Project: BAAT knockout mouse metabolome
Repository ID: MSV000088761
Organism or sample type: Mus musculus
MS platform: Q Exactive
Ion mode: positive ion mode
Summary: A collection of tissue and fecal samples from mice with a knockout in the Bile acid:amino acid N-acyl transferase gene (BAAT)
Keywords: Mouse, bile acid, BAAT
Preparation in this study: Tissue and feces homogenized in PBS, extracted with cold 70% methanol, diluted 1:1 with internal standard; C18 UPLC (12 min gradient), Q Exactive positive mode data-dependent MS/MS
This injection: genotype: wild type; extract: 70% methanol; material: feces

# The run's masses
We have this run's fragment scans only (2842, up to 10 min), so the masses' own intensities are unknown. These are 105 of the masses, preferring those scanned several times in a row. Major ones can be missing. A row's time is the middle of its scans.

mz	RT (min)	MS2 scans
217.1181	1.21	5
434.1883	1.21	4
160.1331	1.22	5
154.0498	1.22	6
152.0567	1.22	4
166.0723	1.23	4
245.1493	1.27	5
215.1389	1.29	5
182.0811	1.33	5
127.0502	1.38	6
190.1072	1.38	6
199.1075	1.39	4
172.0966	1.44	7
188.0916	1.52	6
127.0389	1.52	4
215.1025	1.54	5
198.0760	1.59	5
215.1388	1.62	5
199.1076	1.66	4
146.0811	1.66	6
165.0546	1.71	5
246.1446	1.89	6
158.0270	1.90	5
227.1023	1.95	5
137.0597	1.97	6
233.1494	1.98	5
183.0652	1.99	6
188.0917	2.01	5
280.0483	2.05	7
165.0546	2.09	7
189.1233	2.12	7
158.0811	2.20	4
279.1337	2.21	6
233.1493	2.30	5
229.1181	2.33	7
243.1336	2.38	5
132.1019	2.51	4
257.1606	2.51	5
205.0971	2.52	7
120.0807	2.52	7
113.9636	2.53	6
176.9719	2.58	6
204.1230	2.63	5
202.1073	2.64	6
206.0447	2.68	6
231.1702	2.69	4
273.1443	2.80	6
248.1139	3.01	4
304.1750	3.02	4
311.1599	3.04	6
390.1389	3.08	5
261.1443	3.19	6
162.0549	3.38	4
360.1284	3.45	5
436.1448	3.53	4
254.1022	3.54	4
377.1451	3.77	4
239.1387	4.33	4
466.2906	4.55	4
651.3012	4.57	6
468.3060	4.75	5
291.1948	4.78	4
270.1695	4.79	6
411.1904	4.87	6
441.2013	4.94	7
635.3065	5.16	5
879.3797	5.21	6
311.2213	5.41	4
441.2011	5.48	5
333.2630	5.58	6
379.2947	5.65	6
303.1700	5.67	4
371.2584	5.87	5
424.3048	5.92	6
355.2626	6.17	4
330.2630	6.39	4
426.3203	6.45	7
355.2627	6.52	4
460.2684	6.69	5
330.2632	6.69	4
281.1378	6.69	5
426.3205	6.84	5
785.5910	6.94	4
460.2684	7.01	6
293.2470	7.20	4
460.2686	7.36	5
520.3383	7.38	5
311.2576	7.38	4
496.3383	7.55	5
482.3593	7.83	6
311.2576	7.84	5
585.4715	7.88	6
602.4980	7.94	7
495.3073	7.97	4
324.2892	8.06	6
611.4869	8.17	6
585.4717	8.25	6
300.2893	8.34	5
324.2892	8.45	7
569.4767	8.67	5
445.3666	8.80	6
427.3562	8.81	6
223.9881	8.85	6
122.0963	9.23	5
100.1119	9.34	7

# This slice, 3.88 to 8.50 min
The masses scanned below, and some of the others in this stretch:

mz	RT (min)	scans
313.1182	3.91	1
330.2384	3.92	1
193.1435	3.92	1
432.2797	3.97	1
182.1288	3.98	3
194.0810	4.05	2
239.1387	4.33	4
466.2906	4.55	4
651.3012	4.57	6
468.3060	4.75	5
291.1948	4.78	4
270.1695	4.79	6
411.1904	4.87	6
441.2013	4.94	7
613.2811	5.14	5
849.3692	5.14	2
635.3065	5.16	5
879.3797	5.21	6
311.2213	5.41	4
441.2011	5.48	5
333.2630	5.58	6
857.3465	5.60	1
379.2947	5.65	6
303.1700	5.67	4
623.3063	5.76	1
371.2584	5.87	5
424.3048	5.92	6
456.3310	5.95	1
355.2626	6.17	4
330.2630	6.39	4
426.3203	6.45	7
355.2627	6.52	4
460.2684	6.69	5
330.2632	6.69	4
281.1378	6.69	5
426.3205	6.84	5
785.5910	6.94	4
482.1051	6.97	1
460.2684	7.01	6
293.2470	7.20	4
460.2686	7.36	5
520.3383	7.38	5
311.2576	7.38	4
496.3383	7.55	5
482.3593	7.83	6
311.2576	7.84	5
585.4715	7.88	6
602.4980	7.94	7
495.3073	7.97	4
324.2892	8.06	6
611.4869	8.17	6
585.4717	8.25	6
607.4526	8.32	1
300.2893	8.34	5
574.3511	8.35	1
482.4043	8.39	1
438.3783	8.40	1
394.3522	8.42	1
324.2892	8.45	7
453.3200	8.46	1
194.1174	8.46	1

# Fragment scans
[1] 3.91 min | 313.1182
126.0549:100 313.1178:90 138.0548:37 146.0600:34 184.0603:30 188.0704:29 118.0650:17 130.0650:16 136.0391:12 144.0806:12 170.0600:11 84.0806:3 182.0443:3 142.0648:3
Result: Tentatively Calipyridone C, Cc1cc(O)cc(=O)n1C(Cc1c[nH]c2ccccc12)C(=O)O (C17H16N2O4, [M+H]+).
Annotated peaks: 118.0650 = C8H8N+; 126.0549 = C6H8NO2+; 130.0650 = C9H8N+; 136.0391 = C7H6NO2+; 138.0548 = C7H8NO2+; 144.0806 = C10H10N+; 146.0600 = C9H8NO+; 170.0600 = C11H8NO+; 184.0603 = C8H10NO4+; 188.0704 = C11H10NO2+; 313.1178 = C17H17N2O4+ precursor
Possible structures for C17H16N2O4 [M+H]+ (probability): Calipyridone C, Cc1cc(O)cc(=O)n1C(Cc1c[nH]c2ccccc12)C(=O)O: 0.53; not listed: 0.47

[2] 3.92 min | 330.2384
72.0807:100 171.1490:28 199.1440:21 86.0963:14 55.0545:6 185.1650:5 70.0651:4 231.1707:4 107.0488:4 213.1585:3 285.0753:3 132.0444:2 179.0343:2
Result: Tentatively Val-Val-Ile, CCC(C)C(NC(=O)C(NC(=O)C(N)C(C)C)C(C)C)C(=O)O or a related isomer (C16H31N3O4, [M+H]+). Class: Polypeptides.
Annotated peaks: 55.0545 = C4H7+; 70.0651 = C4H8N+; 72.0807 = C4H10N+; 86.0963 = C5H12N+; 171.1490 = C9H19N2O+; 185.1650 = C10H21N2O+; 199.1440 = C10H19N2O2+
Possible structures for C16H31N3O4 [M+H]+ (probability): Val-Val-Ile, CCC(C)C(NC(=O)C(NC(=O)C(N)C(C)C)C(C)C)C(=O)O: 0.21; Val-Ile-Val, CCC(C)C(NC(=O)C(N)C(C)C)C(=O)NC(C(=O)O)C(C)C: 0.13; not listed: 0.66

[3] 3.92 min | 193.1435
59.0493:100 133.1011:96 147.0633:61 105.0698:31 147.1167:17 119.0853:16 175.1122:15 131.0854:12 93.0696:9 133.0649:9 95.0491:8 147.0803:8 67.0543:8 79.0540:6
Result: Tentative composition C9H21O4+. Much of the strong signal is not assigned to this ion.

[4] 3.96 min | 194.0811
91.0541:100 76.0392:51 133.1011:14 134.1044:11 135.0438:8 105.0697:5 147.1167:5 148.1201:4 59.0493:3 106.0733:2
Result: [M+H]+ of C10H11NO3, probably Phenylacetylglycine, O=C(O)CNC(=O)Cc1ccccc1. Class: Carboxylic acids and derivatives.
Annotated peaks: 76.0392 = C2H6NO2+; 91.0541 = C7H7+ benzyl/tropylium; 105.0697 = C8H9+ (C2H3NO3 lost); 135.0438 = C8H7O2+ (C2H5NO lost)
Possible structures for C10H11NO3 [M+H]+ (probability): Phenylacetylglycine, O=C(O)CNC(=O)Cc1ccccc1: 0.90; not listed: 0.10

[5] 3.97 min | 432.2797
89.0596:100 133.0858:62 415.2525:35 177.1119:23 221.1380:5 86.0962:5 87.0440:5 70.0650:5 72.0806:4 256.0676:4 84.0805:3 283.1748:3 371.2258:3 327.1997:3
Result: [M+NH4]+ of C18H38O10, probably Nonaethylene glycol, OCCOCCOCCOCCOCCOCCOCCOCCOCCO. Class: Organooxygen compounds.
Annotated peaks: 87.0440 = C4H7O2+; 89.0596 = C4H9O2+ (*CCOCCO); 133.0858 = C6H13O3+ (*CCOCCOCCO); 177.1119 = C8H17O4+ (*CCOCCOCCOCCO); 221.1380 = C10H21O5+ (*CCOCCOCCOCCOCCO); 415.2525 = C18H39O10+ (NH3 lost)
Possible structures for C18H38O10 [M+NH4]+ (probability): Nonaethylene glycol, OCCOCCOCCOCCOCCOCCOCCOCCOCCO: 0.87; not listed: 0.13

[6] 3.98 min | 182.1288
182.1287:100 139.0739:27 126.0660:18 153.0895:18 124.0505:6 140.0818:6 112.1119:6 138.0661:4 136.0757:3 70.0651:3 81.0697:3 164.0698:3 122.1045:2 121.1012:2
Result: C9H16N3O+; most likely C9H15N3O as [M+H]+. No structure assigned. A better scan would help confirm this.
Annotated peaks: 70.0651 = C4H8N+; 81.0697 = C6H9+; 112.1119 = C7H14N+ (C2H2N2O lost); 124.0505 = C5H6N3O+ (C4H10 lost); 126.0660 = C5H8N3O+ (C4H8 lost); 136.0757 = C8H10NO+ (CH6N2 lost); 138.0661 = C6H8N3O+ (C3H8 lost); 139.0739 = C6H9N3O+•; 140.0818 = C6H10N3O+ (C3H6 lost); 153.0895 = C7H11N3O+•; 182.1287 = C9H16N3O+ precursor

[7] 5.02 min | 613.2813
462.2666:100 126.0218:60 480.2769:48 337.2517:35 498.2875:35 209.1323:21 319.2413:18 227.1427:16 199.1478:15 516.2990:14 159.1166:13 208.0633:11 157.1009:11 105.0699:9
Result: Ion formula C26H49N2O10S2+; adduct and structure open.
Annotated peaks: 105.0699 = C8H9+; 126.0218 = C2H8NO3S+; 157.1009 = C12H13+; 159.1166 = C12H15+; 199.1478 = C15H19+; 208.0633 = C7H14NO4S+; 227.1427 = C16H19O+; 516.2990 = C26H46NO7S+ (H3NO3S lost)

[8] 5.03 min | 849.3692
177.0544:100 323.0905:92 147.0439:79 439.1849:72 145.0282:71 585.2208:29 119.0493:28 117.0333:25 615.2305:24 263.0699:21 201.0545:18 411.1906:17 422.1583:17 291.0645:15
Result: C47H53N4O11+; most likely C47H52N4O11 as [M+H]+. No structure assigned. A better scan would help confirm this.
Annotated peaks: 117.0333 = C8H5O+; 119.0493 = C8H7O+; 145.0282 = C9H5O2+; 147.0439 = C9H7O2+; 177.0544 = C10H9O3+; 201.0545 = C12H9O3+; 263.0699 = C17H11O3+; 291.0645 = C18H11O4+; 323.0905 = C19H15O5+; 411.1906 = C23H27N2O5+; 422.1583 = C24H24NO6+; 439.1849 = C24H27N2O6+

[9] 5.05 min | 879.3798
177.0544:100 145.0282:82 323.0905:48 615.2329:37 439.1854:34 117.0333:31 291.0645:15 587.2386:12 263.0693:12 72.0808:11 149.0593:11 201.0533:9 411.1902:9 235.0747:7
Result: C48H55N4O12+; most likely C48H54N4O12 as [M+H]+. No structure assigned.
Annotated peaks: 72.0808 = C4H10N+; 117.0333 = C8H5O+; 145.0282 = C9H5O2+; 149.0593 = C9H9O2+; 177.0544 = C10H9O3+; 235.0747 = C16H11O2+; 263.0693 = C17H11O3+; 291.0645 = C18H11O4+; 323.0905 = C19H15O5+; 411.1902 = C23H27N2O5+; 439.1854 = C24H27N2O6+; 587.2386 = C33H35N2O8+; 615.2329 = C34H35N2O9+

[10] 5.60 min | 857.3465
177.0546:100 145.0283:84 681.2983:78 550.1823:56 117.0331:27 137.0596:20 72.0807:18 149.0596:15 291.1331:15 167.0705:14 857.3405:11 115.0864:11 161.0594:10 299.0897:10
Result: Low-mass fragments fit 167.0705 C9H11O3+, 115.0864 C5H11N2O+, 72.0807 C4H10N+.

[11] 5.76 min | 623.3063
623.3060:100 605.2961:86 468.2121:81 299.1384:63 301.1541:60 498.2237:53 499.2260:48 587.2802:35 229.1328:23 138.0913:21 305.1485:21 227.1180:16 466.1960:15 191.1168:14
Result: C33H43N4O8+; most likely C33H42N4O8 as [M+H]+. No structure assigned. Class: Tetrapyrroles and derivatives.
Annotated peaks: 138.0913 = C8H12NO+; 191.1168 = C11H15N2O+; 227.1180 = C14H15N2O+; 229.1328 = C14H17N2O+; 299.1384 = C17H19N2O3+; 301.1541 = C17H21N2O3+; 305.1485 = C16H21N2O4+; 466.1960 = C25H28N3O6+; 468.2121 = C25H30N3O6+; 498.2237 = C26H32N3O7+; 605.2961 = C33H41N4O7+ (H2O lost); 623.3060 = C33H43N4O8+ precursor

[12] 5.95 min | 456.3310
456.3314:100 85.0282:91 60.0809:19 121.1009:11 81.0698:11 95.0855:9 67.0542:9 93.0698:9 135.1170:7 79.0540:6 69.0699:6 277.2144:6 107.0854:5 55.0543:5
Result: acylcarnitine; CAR 18:2;O2; C25H45NO6; [M+H]+.
Annotated peaks: 55.0543 = C4H7+; 60.0809 = C3H10N+; 67.0542 = C5H7+; 69.0699 = C5H9+; 79.0540 = C6H7+; 81.0698 = C6H9+; 85.0282 = C4H5O2+; 93.0698 = C7H9+; 95.0855 = C7H11+; 107.0854 = C8H11+; 121.1009 = C9H13+; 135.1170 = C10H15+; 456.3314 = C25H46NO6+ precursor

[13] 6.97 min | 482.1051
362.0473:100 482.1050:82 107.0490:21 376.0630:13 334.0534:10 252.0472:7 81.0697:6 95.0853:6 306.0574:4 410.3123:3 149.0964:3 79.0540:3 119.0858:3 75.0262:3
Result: Low-mass fragments fit 107.0490 C7H7O+, 95.0853 C7H11+, 81.0697 C6H9+. Tentative formulas, best first: C28H20NO5S+ 0.16; C22H21NNaO10+ 0.15.

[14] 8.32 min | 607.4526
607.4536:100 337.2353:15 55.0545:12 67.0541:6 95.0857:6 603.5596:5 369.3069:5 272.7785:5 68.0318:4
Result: Tentative composition C34H64NaO7+.
Annotated peaks: 55.0545 = C4H7+; 67.0541 = C5H7+; 95.0857 = C7H11+; 337.2353 = C18H34NaO4+; 607.4536 = C34H64NaO7+ precursor

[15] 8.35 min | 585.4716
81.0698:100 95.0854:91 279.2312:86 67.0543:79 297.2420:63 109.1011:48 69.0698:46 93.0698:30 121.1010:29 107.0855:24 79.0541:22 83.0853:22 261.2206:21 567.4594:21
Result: Tentative composition C34H65O7+.
Annotated peaks: 67.0543 = C5H7+; 69.0698 = C5H9+; 79.0541 = C6H7+; 81.0698 = C6H9+; 83.0853 = C6H11+; 93.0698 = C7H9+; 95.0854 = C7H11+; 107.0855 = C8H11+; 109.1011 = C8H13+; 121.1010 = C9H13+; 261.2206 = C18H29O+; 279.2312 = C18H31O2+; 297.2420 = C18H33O3+; 567.4594 = C34H63O6+ (H2O lost)

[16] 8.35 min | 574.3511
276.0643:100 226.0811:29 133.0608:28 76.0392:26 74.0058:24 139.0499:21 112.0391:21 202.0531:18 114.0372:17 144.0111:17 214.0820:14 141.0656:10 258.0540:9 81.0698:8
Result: Low-mass fragments fit 141.0656 C6H9N2O2+, 139.0499 C6H7N2O2+, 112.0391 C5H6NO2+, 81.0698 C6H9+, 76.0392 C2H6NO2+.

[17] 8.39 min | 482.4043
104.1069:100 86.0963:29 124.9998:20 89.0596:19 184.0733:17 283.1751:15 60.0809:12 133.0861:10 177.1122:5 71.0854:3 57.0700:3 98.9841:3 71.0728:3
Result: Tentative composition C25H56NO7+.
Annotated peaks: 283.1751 = C12H27O7+

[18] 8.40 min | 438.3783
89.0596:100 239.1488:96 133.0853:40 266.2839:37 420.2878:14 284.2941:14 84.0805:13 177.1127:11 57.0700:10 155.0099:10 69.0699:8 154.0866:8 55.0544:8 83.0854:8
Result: C23H52NO6+; most likely C23H48O6 as [M+NH4]+. No structure assigned. Class: Organooxygen compounds.
Annotated peaks: 55.0544 = C4H7+; 57.0700 = C4H9+; 69.0699 = C5H9+; 83.0854 = C6H11+; 154.0866 = C8H12NO2+; 239.1488 = C10H23O6+
Possible structures for C23H48O6 [M+NH4]+ (probability): CCCCCCCCCCCC(C)OCCOCCOCCOCCOCCO (in silico): 0.12; 2-[2-[2-[2-(2-tridecoxyethoxy)ethoxy]ethoxy]ethoxy]ethanol, CCCCCCCCCCCCCOCCOCCOCCOCCOCCO: 0.11; not listed: 0.77

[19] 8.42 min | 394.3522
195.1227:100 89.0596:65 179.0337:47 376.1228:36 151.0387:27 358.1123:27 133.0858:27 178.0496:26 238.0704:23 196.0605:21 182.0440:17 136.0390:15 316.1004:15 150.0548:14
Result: Tentative composition C21H48NO5+.

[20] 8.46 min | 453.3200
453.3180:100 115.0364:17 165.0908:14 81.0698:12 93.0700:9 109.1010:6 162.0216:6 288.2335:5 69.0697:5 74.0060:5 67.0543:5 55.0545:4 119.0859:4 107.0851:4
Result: Tentative composition C26H45O6+. A better scan would help confirm this.
Annotated peaks: 55.0545 = C4H7+; 67.0543 = C5H7+; 69.0697 = C5H9+; 81.0698 = C6H9+; 93.0700 = C7H9+; 107.0851 = C8H11+; 109.1010 = C8H13+; 119.0859 = C9H11+; 165.0908 = C10H13O2+; 453.3180 = C26H45O6+ precursor

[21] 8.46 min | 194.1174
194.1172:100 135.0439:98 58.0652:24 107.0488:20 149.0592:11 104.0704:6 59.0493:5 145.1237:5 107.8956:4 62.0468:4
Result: Tentatively (4-carboxyphenyl)methyl-trimethylazanium, C[N+](C)(C)Cc1ccc(C(=O)O)cc1 (C11H16NO2, [M]+).
Annotated peaks: 58.0652 = C3H8N+; 59.0493 = C3H7O+; 104.0704 = C4H10NO2+ (C7H6 lost); 107.0488 = C7H7O+ (C4H9NO lost); 135.0439 = C8H7O2+ (C3H9N lost); 149.0592 = C9H9O2+ (C2H7N lost); 194.1172 = C11H16NO2+ precursor
Possible structures for C11H16NO2 [M]+ (probability): (4-carboxyphenyl)methyl-trimethylazanium, C[N+](C)(C)Cc1ccc(C(=O)O)cc1: 0.56; (3-carboxyphenyl)methyl-trimethylazanium, C[N+](C)(C)Cc1cccc(C(=O)O)c1: 0.06; not listed: 0.38

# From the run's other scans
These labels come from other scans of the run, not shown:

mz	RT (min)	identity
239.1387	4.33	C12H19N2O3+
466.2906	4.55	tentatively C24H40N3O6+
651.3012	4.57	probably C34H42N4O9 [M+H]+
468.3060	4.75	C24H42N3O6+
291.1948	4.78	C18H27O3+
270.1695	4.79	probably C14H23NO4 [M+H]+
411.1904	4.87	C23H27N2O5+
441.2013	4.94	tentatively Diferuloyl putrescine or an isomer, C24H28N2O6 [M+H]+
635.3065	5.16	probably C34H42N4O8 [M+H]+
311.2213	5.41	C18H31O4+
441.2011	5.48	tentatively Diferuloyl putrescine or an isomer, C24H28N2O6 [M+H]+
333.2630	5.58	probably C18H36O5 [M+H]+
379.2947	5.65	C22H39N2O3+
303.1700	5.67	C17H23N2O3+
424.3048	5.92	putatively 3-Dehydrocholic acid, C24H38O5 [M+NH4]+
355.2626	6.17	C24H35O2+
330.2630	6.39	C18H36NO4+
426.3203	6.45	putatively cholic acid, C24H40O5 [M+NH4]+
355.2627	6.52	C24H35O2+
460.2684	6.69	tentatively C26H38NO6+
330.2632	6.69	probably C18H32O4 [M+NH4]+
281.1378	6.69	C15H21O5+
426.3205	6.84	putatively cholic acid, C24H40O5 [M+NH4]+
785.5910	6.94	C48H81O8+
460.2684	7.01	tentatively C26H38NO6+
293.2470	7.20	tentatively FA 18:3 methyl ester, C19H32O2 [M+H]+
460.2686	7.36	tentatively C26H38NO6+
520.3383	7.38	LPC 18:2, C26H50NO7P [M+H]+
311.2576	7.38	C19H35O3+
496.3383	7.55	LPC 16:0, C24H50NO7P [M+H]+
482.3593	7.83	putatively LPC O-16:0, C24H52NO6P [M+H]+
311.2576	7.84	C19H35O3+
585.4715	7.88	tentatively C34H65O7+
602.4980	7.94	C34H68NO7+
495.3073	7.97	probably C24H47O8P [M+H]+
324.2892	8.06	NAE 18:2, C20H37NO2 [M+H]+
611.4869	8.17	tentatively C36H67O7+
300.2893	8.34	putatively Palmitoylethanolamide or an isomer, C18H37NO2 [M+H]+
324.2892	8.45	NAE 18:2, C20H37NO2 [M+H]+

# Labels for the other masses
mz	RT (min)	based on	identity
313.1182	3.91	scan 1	tentatively Calipyridone C, C17H16N2O4 [M+H]+
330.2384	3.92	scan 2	tentatively Val-Val-Ile or an isomer, C16H31N3O4 [M+H]+
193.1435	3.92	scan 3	tentatively C9H21O4+ (the spectrum may be mixed)
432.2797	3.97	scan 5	likely Nonaethylene glycol, C18H38O10 [M+NH4]+, usually a lab contaminant
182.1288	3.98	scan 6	probably C9H15N3O [M+H]+
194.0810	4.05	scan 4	likely Phenylacetylglycine, C10H11NO3 [M+H]+
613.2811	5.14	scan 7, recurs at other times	C26H49N2O10S2+ (perhaps background, or a peak's tail)
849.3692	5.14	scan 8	probably C47H52N4O11 [M+H]+
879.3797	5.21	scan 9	probably C48H54N4O12 [M+H]+
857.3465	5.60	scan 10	unknown
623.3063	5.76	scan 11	probably C33H42N4O8 [M+H]+
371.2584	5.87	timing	probably [M+H-2H2O]+ of the molecule that gives 424.3048 (putatively 3-Dehydrocholic acid)
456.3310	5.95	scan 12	CAR 18:2;O2, C25H45NO6 [M+H]+
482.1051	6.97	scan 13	unknown
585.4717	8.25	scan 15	tentatively C34H65O7+
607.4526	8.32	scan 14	tentatively C34H64NaO7+
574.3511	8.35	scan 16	unknown
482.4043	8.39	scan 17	tentatively C25H56NO7+
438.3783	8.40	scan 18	probably C23H48O6 [M+NH4]+
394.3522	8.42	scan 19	tentatively C21H48NO5+
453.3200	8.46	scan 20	tentatively C26H45O6+
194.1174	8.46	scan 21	tentatively (4-carboxyphenyl)methyl-trimethylazanium, C11H16NO2 [M]+, usually a lab contaminant

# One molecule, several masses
- At 5.92 min, 2 masses probably come from one molecule, putatively 3-Dehydrocholic acid (C24H38O5): 424.3048 [M+NH4]+ and 371.2584 [M+H-2H2O]+.